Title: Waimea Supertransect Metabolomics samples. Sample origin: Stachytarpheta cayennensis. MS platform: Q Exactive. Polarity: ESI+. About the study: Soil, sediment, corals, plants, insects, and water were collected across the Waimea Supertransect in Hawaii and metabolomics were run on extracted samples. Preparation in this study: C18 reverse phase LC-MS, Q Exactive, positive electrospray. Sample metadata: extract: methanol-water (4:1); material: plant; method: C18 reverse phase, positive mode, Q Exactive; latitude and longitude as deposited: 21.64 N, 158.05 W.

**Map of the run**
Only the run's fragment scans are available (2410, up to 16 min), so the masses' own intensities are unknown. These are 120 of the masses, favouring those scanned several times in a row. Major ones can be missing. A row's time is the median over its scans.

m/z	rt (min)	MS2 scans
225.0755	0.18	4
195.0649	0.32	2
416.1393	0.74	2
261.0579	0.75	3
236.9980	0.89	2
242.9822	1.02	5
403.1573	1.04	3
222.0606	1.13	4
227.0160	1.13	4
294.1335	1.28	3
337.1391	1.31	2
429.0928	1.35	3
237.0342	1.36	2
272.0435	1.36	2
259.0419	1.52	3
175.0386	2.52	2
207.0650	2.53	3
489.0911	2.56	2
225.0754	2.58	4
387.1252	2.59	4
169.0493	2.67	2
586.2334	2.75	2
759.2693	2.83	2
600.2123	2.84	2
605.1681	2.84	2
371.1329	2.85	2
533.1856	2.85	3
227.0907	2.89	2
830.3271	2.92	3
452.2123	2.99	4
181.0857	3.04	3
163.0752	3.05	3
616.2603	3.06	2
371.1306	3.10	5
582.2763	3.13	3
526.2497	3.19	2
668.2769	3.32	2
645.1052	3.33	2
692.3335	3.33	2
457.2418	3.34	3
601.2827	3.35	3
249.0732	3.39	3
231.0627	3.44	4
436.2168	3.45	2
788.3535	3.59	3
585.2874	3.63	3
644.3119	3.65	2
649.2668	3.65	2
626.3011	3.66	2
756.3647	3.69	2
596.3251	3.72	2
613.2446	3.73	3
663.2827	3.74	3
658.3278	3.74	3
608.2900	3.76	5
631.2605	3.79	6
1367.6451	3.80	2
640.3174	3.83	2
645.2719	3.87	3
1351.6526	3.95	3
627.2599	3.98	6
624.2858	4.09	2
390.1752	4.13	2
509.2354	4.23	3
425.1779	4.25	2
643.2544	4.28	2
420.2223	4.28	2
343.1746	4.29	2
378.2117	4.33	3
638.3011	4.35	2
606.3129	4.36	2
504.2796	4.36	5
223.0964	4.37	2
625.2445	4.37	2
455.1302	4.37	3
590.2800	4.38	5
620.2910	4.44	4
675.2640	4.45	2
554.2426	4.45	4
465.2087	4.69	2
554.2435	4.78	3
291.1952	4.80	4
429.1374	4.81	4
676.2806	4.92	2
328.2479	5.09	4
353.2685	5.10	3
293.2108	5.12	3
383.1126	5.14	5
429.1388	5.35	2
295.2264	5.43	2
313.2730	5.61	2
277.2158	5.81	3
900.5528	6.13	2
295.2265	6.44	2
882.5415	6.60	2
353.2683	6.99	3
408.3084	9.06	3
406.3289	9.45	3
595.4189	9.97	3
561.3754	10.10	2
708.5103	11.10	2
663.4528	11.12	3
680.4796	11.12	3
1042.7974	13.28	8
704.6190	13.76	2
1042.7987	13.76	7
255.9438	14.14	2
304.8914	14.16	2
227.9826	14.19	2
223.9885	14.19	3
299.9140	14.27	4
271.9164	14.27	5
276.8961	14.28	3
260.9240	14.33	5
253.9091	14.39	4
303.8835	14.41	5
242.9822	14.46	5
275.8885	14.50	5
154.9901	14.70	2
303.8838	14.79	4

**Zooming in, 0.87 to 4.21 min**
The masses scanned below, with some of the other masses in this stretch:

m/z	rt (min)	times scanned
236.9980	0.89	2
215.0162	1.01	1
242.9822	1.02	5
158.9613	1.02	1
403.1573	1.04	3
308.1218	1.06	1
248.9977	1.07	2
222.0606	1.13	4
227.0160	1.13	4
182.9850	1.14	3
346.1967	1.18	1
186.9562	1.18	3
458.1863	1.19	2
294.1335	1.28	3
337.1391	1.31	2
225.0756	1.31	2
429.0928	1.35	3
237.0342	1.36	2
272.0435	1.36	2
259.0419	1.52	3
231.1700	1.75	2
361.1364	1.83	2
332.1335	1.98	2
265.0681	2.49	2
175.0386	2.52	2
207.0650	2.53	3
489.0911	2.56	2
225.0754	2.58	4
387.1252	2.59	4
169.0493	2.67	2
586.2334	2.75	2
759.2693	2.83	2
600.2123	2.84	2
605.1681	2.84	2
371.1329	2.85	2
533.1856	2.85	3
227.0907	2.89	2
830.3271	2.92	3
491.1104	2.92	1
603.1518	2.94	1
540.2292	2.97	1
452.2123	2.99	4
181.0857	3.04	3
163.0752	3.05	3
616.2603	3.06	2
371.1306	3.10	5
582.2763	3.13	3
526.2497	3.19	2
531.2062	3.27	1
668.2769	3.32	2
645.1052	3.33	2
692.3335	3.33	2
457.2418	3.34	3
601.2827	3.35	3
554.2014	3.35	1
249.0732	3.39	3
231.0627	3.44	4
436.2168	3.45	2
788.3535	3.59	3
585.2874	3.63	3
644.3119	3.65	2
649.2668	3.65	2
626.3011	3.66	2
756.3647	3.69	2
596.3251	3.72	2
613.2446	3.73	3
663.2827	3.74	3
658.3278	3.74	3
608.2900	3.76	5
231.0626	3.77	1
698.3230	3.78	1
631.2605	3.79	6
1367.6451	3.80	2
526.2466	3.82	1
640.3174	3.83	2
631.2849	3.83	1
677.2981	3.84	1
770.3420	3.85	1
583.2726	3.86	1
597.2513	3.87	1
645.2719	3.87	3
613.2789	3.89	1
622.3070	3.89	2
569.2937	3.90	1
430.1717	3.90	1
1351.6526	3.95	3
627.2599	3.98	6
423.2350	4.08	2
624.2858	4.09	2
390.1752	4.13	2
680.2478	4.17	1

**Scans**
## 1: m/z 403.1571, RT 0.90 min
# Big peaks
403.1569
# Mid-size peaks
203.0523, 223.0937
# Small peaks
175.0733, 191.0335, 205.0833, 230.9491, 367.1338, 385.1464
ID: Likely formula C16H28O10 ([M+Na]+, ion C16H28NaO10+).
Peak formulas, by exact mass:
- 175.0733 = C9H12NaO2+
- 203.0523 = C6H12NaO6+
- 205.0833 = C10H14NaO3+ loss of C6H14O7
- 223.0937 = C10H16NaO4+ loss of C6H12O6
- 385.1464 = C16H26NaO9+ loss of H2O
- 403.1569 = precursor

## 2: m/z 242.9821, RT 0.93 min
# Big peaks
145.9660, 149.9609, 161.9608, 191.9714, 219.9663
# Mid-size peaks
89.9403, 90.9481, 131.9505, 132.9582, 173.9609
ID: Reads as inorganic or metal-containing ion.

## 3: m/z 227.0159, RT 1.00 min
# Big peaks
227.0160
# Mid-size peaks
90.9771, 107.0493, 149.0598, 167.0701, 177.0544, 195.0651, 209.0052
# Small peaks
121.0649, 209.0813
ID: Tentative composition C7H8NaO7+.

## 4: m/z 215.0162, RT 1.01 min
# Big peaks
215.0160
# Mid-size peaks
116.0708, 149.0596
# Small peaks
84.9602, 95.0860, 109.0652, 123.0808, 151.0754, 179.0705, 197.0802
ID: Tentative composition C6H8NaO7+. This scan alone may not settle the call.

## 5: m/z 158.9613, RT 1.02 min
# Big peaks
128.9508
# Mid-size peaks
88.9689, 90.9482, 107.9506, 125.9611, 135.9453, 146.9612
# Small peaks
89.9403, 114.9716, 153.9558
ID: Reads as salt cluster ion.

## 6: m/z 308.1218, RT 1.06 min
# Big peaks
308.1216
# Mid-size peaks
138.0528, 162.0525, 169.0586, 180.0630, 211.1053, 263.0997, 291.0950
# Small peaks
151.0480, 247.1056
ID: Likely formula C12H19N3O5 ([M+Na]+, ion C12H19N3NaO5+). Class: Carboxylic acids and derivatives.
Possible structures for C12H19N3O5 [M+Na]+ (probability):
- CC(=O)N1CCCC1C(=O)NC(CCC(N)=O)C(=O)O (in silico) (20%)
- not listed (80%)
Peak formulas, by exact mass:
- 138.0528 = C5H9NNaO2+ loss of C7H10N2O3
- 151.0480 = C5H8N2NaO2+ loss of C7H11NO3
- 162.0525 = C7H9NNaO2+ loss of C5H10N2O3
- 169.0586 = C5H10N2NaO3+ loss of C7H9NO2
- 180.0630 = C7H11NNaO3+ loss of C5H8N2O2
- 211.1053 = C8H16N2NaO3+ loss of C4H3NO2
- 247.1056 = C11H16N2NaO3+ loss of CH3NO2
- 263.0997 = C11H16N2NaO4+ loss of CH3NO
- 291.0950 = C12H16N2NaO5+ loss of NH3
- 308.1216 = precursor

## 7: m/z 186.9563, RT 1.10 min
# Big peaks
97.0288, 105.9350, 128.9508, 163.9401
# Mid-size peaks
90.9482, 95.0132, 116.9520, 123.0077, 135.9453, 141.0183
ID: Reads as inorganic or metal-containing ion.

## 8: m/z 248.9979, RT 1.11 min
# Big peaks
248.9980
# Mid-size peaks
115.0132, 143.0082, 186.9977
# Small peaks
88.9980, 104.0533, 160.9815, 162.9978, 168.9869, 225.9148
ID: Reads as inorganic or metal-containing ion. This scan alone may not settle the call.

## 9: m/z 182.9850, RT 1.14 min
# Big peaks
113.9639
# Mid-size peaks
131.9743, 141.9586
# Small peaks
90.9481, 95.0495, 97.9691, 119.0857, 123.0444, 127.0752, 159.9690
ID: Reads as inorganic or metal-containing ion.

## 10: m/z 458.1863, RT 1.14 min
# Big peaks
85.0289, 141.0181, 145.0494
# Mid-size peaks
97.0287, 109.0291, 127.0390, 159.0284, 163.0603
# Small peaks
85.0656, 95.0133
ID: Likely formula C17H28O13 ([M+NH4]+, ion C17H32NO13+).
Peak formulas, by exact mass:
- 85.0289 = C4H5O2+
- 85.0656 = C5H9O+
- 95.0133 = C5H3O2+
- 97.0287 = C5H5O2+
- 109.0291 = C6H5O2+
- 127.0390 = C6H7O3+
- 141.0181 = C6H5O4+
- 145.0494 = C6H9O4+
- 159.0284 = C6H7O5+
- 163.0603 = C6H11O5+

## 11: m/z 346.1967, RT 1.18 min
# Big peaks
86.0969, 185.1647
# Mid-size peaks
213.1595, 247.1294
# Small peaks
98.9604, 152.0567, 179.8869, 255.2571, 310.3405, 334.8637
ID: Likely formula C15H27N3O6 ([M+H]+, ion C15H28N3O6+). Class: Polypeptides.
Peak formulas, by exact mass:
- 86.0969 = C5H12N+
- 185.1647 = C10H21N2O+ loss of C5H7NO5
- 213.1595 = C11H21N2O2+ loss of C4H7NO4
- 247.1294 = C10H19N2O5+ loss of C5H9NO

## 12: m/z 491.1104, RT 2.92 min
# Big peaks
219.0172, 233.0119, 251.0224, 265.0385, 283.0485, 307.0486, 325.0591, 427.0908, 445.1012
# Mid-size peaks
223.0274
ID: Reads as metal adduct ion.

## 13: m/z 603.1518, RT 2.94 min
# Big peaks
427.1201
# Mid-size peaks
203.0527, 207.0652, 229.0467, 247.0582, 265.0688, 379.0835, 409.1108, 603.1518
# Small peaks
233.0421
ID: Likely formula C23H32O17 ([M+Na]+, ion C23H32NaO17+).
Peak formulas, by exact mass:
- 203.0527 = C6H12NaO6+
- 207.0652 = C11H11O4+
- 229.0467 = C11H10NaO4+
- 233.0421 = C10H10NaO5+
- 247.0582 = C11H12NaO5+
- 265.0688 = C11H14NaO6+
- 409.1108 = C17H22NaO10+ loss of C6H10O7
- 427.1201 = C17H24NaO11+ loss of C6H8O6
- 603.1518 = precursor

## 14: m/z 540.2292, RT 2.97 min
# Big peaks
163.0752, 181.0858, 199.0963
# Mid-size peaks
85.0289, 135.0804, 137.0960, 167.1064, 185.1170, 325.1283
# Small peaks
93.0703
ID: Likely formula C22H34O14 ([M+NH4]+, ion C22H38NO14+). This scan alone may not settle the call.
Peak formulas, by exact mass:
- 85.0289 = C4H5O2+
- 93.0703 = C7H9+
- 135.0804 = C9H11O+
- 137.0960 = C9H13O+
- 163.0752 = C10H11O2+
- 167.1064 = C10H15O2+
- 181.0858 = C10H13O3+
- 185.1170 = C10H17O3+
- 199.0963 = C10H15O4+

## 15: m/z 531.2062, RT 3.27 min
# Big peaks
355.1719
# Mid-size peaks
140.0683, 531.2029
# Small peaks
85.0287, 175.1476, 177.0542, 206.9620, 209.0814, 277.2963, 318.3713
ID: Likely formula C22H36O13 ([M+Na]+, ion C22H36NaO13+). Another ion of the same compound would help confirm this.
Peak formulas, by exact mass:
- 85.0287 = C4H5O2+
- 175.1476 = C13H19+
- 177.0542 = C10H9O3+
- 209.0814 = C11H13O4+
- 355.1719 = C16H28NaO7+ loss of C6H8O6
- 531.2029 = precursor

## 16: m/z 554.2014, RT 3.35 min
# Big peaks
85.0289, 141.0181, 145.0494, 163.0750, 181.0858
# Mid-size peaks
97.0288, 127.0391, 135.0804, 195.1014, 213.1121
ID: Candidate ion formulas, none certain: C29H32NO10+ 0.86. If C29H32NO10+: assigned ions: 213.1121 C11H17O4+, 195.1014 C11H15O3+, 181.0858 C10H13O3+, 163.0750 C10H11O2+, 145.0494 C6H9O4+, 141.0181 C6H5O4+, 135.0804 C9H11O+, 127.0391 C6H7O3+, 97.0288 C5H5O2+, 85.0289 C4H5O2+.

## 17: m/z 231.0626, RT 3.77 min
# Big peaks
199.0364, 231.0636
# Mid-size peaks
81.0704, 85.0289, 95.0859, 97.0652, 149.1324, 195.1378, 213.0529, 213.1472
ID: Tentative composition C11H12NaO4+.
Peak formulas, by exact mass:
- 81.0704 = C6H9+ loss of C5H3NaO4
- 85.0289 = C4H5O2+ loss of C7H7NaO2
- 95.0859 = C7H11+ loss of C4HNaO4
- 97.0652 = C6H9O+ loss of C5H3NaO3
- 199.0364 = C10H8NaO3+ loss of CH4O
- 213.0529 = C11H10NaO3+ loss of H2O
- 231.0636 = precursor

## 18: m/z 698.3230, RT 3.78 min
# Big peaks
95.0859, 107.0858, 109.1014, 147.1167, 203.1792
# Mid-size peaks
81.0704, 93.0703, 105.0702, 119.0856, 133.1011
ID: Likely formula C30H48O17 ([M+NH4]+, ion C30H52NO17+).
Peak formulas, by exact mass:
- 81.0704 = C6H9+
- 93.0703 = C7H9+
- 95.0859 = C7H11+
- 105.0702 = C8H9+
- 107.0858 = C8H11+
- 109.1014 = C8H13+
- 119.0856 = C9H11+
- 133.1011 = C10H13+
- 147.1167 = C11H15+
- 203.1792 = C15H23+

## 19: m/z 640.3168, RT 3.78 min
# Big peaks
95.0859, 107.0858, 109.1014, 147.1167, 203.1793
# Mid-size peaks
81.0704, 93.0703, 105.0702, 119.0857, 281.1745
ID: Likely formula C28H46O15 ([M+NH4]+, ion C28H50NO15+). Another ion of the same compound would help confirm this.
Peak formulas, by exact mass:
- 81.0704 = C6H9+
- 93.0703 = C7H9+
- 95.0859 = C7H11+
- 105.0702 = C8H9+
- 107.0858 = C8H11+
- 109.1014 = C8H13+
- 119.0857 = C9H11+
- 147.1167 = C11H15+
- 203.1793 = C15H23+
- 281.1745 = C16H25O4+

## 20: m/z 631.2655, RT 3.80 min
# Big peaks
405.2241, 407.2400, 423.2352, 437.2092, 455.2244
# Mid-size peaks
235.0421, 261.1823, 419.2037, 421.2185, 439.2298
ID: Candidate ion formulas, none certain: C30H44N2NaO9S+ 0.13.

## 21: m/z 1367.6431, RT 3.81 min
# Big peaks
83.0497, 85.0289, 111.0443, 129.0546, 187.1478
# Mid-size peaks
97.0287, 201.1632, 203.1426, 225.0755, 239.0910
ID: Tentative composition C64H103O31+.
Peak formulas, by exact mass:
- 83.0497 = C5H7O+
- 85.0289 = C4H5O2+
- 97.0287 = C5H5O2+
- 111.0443 = C6H7O2+
- 129.0546 = C6H9O3+
- 187.1478 = C14H19+
- 201.1632 = C15H21+
- 203.1426 = C14H19O+
- 225.0755 = C11H13O5+
- 239.0910 = C12H15O5+

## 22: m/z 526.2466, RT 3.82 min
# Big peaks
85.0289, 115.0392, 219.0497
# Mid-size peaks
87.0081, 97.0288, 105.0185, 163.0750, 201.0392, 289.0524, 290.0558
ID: Likely formula C22H36O13 ([M+NH4]+, ion C22H40NO13+). This scan alone may not settle the call.
Peak formulas, by exact mass:
- 85.0289 = C4H5O2+
- 87.0081 = C3H3O3+
- 97.0288 = C5H5O2+
- 105.0185 = C3H5O4+
- 115.0392 = C5H7O3+
- 163.0750 = C10H11O2+
- 201.0392 = C8H9O6+
- 219.0497 = C8H11O7+

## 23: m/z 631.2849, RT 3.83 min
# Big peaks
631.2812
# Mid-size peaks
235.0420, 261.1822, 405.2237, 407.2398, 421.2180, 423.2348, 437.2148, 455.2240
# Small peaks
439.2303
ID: Unassigned.

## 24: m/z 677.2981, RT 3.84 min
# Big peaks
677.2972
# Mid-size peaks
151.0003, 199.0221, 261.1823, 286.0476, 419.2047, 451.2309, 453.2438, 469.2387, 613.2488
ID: Unassigned.

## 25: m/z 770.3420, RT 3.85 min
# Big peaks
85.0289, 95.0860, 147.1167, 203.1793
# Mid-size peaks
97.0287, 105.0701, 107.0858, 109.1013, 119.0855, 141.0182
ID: By mass alone: 147.1167 C11H15+, 141.0182 C6H5O4+, 119.0855 C9H11+, 109.1013 C8H13+, 107.0858 C8H11+, 105.0701 C8H9+, 97.0287 C5H5O2+, 95.0860 C7H11+, 85.0289 C4H5O2+.

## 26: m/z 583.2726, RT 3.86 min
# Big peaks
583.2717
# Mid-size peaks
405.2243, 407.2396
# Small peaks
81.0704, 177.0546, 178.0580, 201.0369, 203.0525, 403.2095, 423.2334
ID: Tentative composition C27H44NaO12+. This scan alone may not settle the call.
Peak formulas, by exact mass:
- 81.0704 = C6H9+
- 177.0546 = C10H9O3+
- 201.0369 = C6H10NaO6+
- 203.0525 = C6H12NaO6+
- 403.2095 = C21H32NaO6+ loss of C6H12O6
- 405.2243 = C21H34NaO6+ loss of C6H10O6
- 407.2396 = C21H36NaO6+ loss of C6H8O6
- 583.2717 = precursor

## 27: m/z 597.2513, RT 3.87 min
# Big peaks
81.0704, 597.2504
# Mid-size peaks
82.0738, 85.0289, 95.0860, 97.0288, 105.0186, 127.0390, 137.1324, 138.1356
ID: Tentative composition C27H42NaO13+. Another ion of the same compound would help confirm this.
Peak formulas, by exact mass:
- 81.0704 = C6H9+
- 85.0289 = C4H5O2+
- 95.0860 = C7H11+
- 97.0288 = C5H5O2+
- 105.0186 = C3H5O4+
- 127.0390 = C6H7O3+
- 137.1324 = C10H17+
- 597.2504 = precursor

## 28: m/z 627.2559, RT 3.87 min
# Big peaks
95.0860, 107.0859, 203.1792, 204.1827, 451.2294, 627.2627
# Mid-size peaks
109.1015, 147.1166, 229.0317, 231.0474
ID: By mass alone: 147.1166 C11H15+, 109.1015 C8H13+, 107.0859 C8H11+, 95.0860 C7H11+. Candidate ion formulas, none certain: C35H40NaO9+ 0.28.

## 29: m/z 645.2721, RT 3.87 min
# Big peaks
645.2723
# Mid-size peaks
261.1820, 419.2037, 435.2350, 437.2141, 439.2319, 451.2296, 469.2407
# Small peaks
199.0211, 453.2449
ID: Comes out with scan 19, and the two masses fit one molecule, C28H46O15, as [M+NH4]+ there and [M+Na]+ here. So this ion is probably C28H46NaO15+.
Peak formulas, by exact mass:
- 199.0211 = C6H8NaO6+
- 261.1820 = C15H26NaO2+
- 419.2037 = C21H32NaO7+
- 435.2350 = C22H36NaO7+
- 437.2141 = C21H34NaO8+
- 451.2296 = C22H36NaO8+ loss of C6H10O7
- 453.2449 = C22H38NaO8+ loss of C6H8O7
- 469.2407 = C22H38NaO9+ loss of C6H8O6
- 645.2723 = precursor

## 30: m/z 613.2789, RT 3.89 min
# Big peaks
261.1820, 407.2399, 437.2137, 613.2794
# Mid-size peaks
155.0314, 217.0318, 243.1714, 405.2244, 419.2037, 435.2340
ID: No annotation.

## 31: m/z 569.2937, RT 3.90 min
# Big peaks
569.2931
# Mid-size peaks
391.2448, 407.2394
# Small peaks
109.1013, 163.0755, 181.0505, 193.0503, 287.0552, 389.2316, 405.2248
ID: Likely formula C27H46O11 ([M+Na]+, ion C27H46NaO11+).
Peak formulas, by exact mass:
- 109.1013 = C8H13+
- 163.0755 = C10H11O2+
- 181.0505 = C9H9O4+
- 193.0503 = C10H9O4+
- 287.0552 = C15H11O6+
- 391.2448 = C21H36NaO5+ loss of C6H10O6
- 405.2248 = C21H34NaO6+ loss of C6H12O5
- 407.2394 = C21H36NaO6+ loss of C6H10O5
- 569.2931 = precursor

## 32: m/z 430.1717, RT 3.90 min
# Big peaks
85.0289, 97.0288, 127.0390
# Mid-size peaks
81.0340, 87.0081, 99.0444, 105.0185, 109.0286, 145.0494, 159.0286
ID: Tentatively C=CCc1ccc(OC2OC(COC(=O)CC(=O)O)C(O)C(O)C2O)c(OC)c1 or a related isomer (C19H24O10, [M+NH4]+).
Possible structures for C19H24O10 [M+NH4]+ (probability):
- C=CCc1ccc(OC2OC(COC(=O)CC(=O)O)C(O)C(O)C2O)c(OC)c1 (26%)
- not listed (74%)
Peak formulas, by exact mass:
- 81.0340 = C5H5O+
- 85.0289 = C4H5O2+
- 87.0081 = C3H3O3+
- 97.0288 = C5H5O2+
- 99.0444 = C5H7O2+
- 105.0185 = C3H5O4+
- 109.0286 = C6H5O2+
- 127.0390 = C6H7O3+
- 145.0494 = C6H9O4+
- 159.0286 = C6H7O5+

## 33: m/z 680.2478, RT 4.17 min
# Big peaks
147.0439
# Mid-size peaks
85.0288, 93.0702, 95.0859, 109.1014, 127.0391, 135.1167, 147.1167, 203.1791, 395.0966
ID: By mass alone: 147.1167 C11H15+, 135.1167 C10H15+, 127.0391 C6H7O3+, 109.1014 C8H13+, 95.0859 C7H11+, 93.0702 C7H9+, 85.0288 C4H5O2+. Candidate ion formulas, none certain: C39H38NO10+ 0.45.

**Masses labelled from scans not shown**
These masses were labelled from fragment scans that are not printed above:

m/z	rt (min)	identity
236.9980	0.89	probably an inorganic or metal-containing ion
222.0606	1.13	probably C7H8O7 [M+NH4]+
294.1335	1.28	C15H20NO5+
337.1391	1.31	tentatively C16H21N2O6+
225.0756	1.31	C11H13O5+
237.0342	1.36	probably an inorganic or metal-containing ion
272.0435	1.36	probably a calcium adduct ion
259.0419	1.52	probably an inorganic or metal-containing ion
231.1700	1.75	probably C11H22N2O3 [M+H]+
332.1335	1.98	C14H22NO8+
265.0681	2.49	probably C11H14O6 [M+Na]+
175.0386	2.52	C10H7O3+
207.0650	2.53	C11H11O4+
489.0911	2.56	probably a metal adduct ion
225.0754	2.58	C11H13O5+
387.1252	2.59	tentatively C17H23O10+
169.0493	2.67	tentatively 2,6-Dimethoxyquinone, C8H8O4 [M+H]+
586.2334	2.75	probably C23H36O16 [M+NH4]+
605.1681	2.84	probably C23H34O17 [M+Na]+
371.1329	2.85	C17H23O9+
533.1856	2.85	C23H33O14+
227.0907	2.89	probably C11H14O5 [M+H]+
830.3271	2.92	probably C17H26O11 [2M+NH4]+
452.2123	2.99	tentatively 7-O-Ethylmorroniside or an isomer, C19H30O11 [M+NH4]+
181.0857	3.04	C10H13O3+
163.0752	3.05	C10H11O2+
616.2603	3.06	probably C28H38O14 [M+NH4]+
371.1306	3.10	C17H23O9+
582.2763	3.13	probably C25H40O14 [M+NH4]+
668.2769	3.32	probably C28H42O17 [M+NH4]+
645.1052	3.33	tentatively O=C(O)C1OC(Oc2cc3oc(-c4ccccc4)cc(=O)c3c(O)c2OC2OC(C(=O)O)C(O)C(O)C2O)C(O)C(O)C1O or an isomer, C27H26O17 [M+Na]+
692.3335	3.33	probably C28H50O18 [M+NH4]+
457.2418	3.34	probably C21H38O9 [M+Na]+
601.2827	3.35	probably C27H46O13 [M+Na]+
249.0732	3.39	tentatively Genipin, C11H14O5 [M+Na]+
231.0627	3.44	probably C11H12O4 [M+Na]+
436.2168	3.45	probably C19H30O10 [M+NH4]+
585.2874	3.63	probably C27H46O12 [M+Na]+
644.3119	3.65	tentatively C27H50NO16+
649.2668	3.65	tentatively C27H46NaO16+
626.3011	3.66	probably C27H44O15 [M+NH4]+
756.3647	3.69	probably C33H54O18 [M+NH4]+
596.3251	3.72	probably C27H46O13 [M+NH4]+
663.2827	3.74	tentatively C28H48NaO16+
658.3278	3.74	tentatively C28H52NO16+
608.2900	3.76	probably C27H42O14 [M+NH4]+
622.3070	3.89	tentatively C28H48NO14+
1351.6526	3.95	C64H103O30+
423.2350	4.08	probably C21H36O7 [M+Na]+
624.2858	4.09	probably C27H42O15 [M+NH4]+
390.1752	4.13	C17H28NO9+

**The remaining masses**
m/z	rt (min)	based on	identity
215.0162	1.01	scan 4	tentatively C6H8NaO7+
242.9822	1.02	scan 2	probably an inorganic or metal-containing ion
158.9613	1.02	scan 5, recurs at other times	probably a salt cluster ion (perhaps background, or a peak's tail)
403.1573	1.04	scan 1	probably C16H28O10 [M+Na]+
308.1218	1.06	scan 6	probably C12H19N3O5 [M+Na]+
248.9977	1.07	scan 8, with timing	probably [M+2Na-H]+ of the molecule that gives 222.0606 (C7H8O7)
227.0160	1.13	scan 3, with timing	probably [M+Na]+ of the molecule that gives 222.0606 (C7H8O7)
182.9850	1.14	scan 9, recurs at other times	probably an inorganic or metal-containing ion (perhaps background, or a peak's tail)
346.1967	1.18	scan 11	probably C15H27N3O6 [M+H]+
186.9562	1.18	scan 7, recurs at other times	probably an inorganic or metal-containing ion (perhaps background, or a peak's tail)
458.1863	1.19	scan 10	probably C17H28O13 [M+NH4]+
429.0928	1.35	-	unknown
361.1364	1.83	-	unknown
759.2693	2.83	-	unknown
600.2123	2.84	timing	probably [M+NH4]+ of the molecule that gives 605.1681 (C23H34O17)
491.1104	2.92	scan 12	probably a metal adduct ion
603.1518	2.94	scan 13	probably C23H32O17 [M+Na]+
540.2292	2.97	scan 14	probably C22H34O14 [M+NH4]+
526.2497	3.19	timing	probably [M+NH4]+ of the molecule that gives 531.2062 (C22H36O13)
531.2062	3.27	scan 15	probably C22H36O13 [M+Na]+
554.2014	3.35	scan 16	unknown
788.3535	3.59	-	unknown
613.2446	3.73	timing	probably [M+Na]+ of the molecule that gives 608.2900 (C27H42O14)
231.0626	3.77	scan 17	tentatively C11H12NaO4+
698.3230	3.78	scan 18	probably C30H48O17 [M+NH4]+
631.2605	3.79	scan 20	unknown
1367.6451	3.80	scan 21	tentatively C64H103O31+
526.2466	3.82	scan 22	probably C22H36O13 [M+NH4]+
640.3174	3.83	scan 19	probably C28H46O15 [M+NH4]+
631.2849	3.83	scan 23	unknown
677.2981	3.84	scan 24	unknown
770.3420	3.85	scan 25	unknown
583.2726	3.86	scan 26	tentatively C27H44NaO12+
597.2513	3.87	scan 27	tentatively C27H42NaO13+
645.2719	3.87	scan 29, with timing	probably [M+Na]+ of the molecule that gives 640.3174 (C28H46O15)
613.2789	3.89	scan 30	unknown
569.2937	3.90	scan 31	probably C27H46O11 [M+Na]+
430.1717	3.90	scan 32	tentatively C=CCc1ccc(OC2OC(COC(=O)CC(=O)O)C(O)C(O)C2O)c(OC)c1 or an isomer, C19H24O10 [M+NH4]+
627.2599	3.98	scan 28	unknown
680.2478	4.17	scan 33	unknown

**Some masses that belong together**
- At 1.13 min, 3 masses probably come from one molecule, C7H8O7: 222.0606 [M+NH4]+, 227.0160 [M+Na]+ and 248.9977 [M+2Na-H]+.
- At 2.84 min, 2 masses probably come from one molecule, C23H34O17: 605.1681 [M+Na]+ and 600.2123 [M+NH4]+.
- At 3.27 min, 2 masses probably come from one molecule, C22H36O13: 531.2062 [M+Na]+ and 526.2497 [M+NH4]+.
- At 3.76 min, 2 masses probably come from one molecule, C27H42O14: 608.2900 [M+NH4]+ and 613.2446 [M+Na]+.
- At 3.83 min, 2 masses probably come from one molecule, C28H46O15: 640.3174 [M+NH4]+ and 645.2719 [M+Na]+.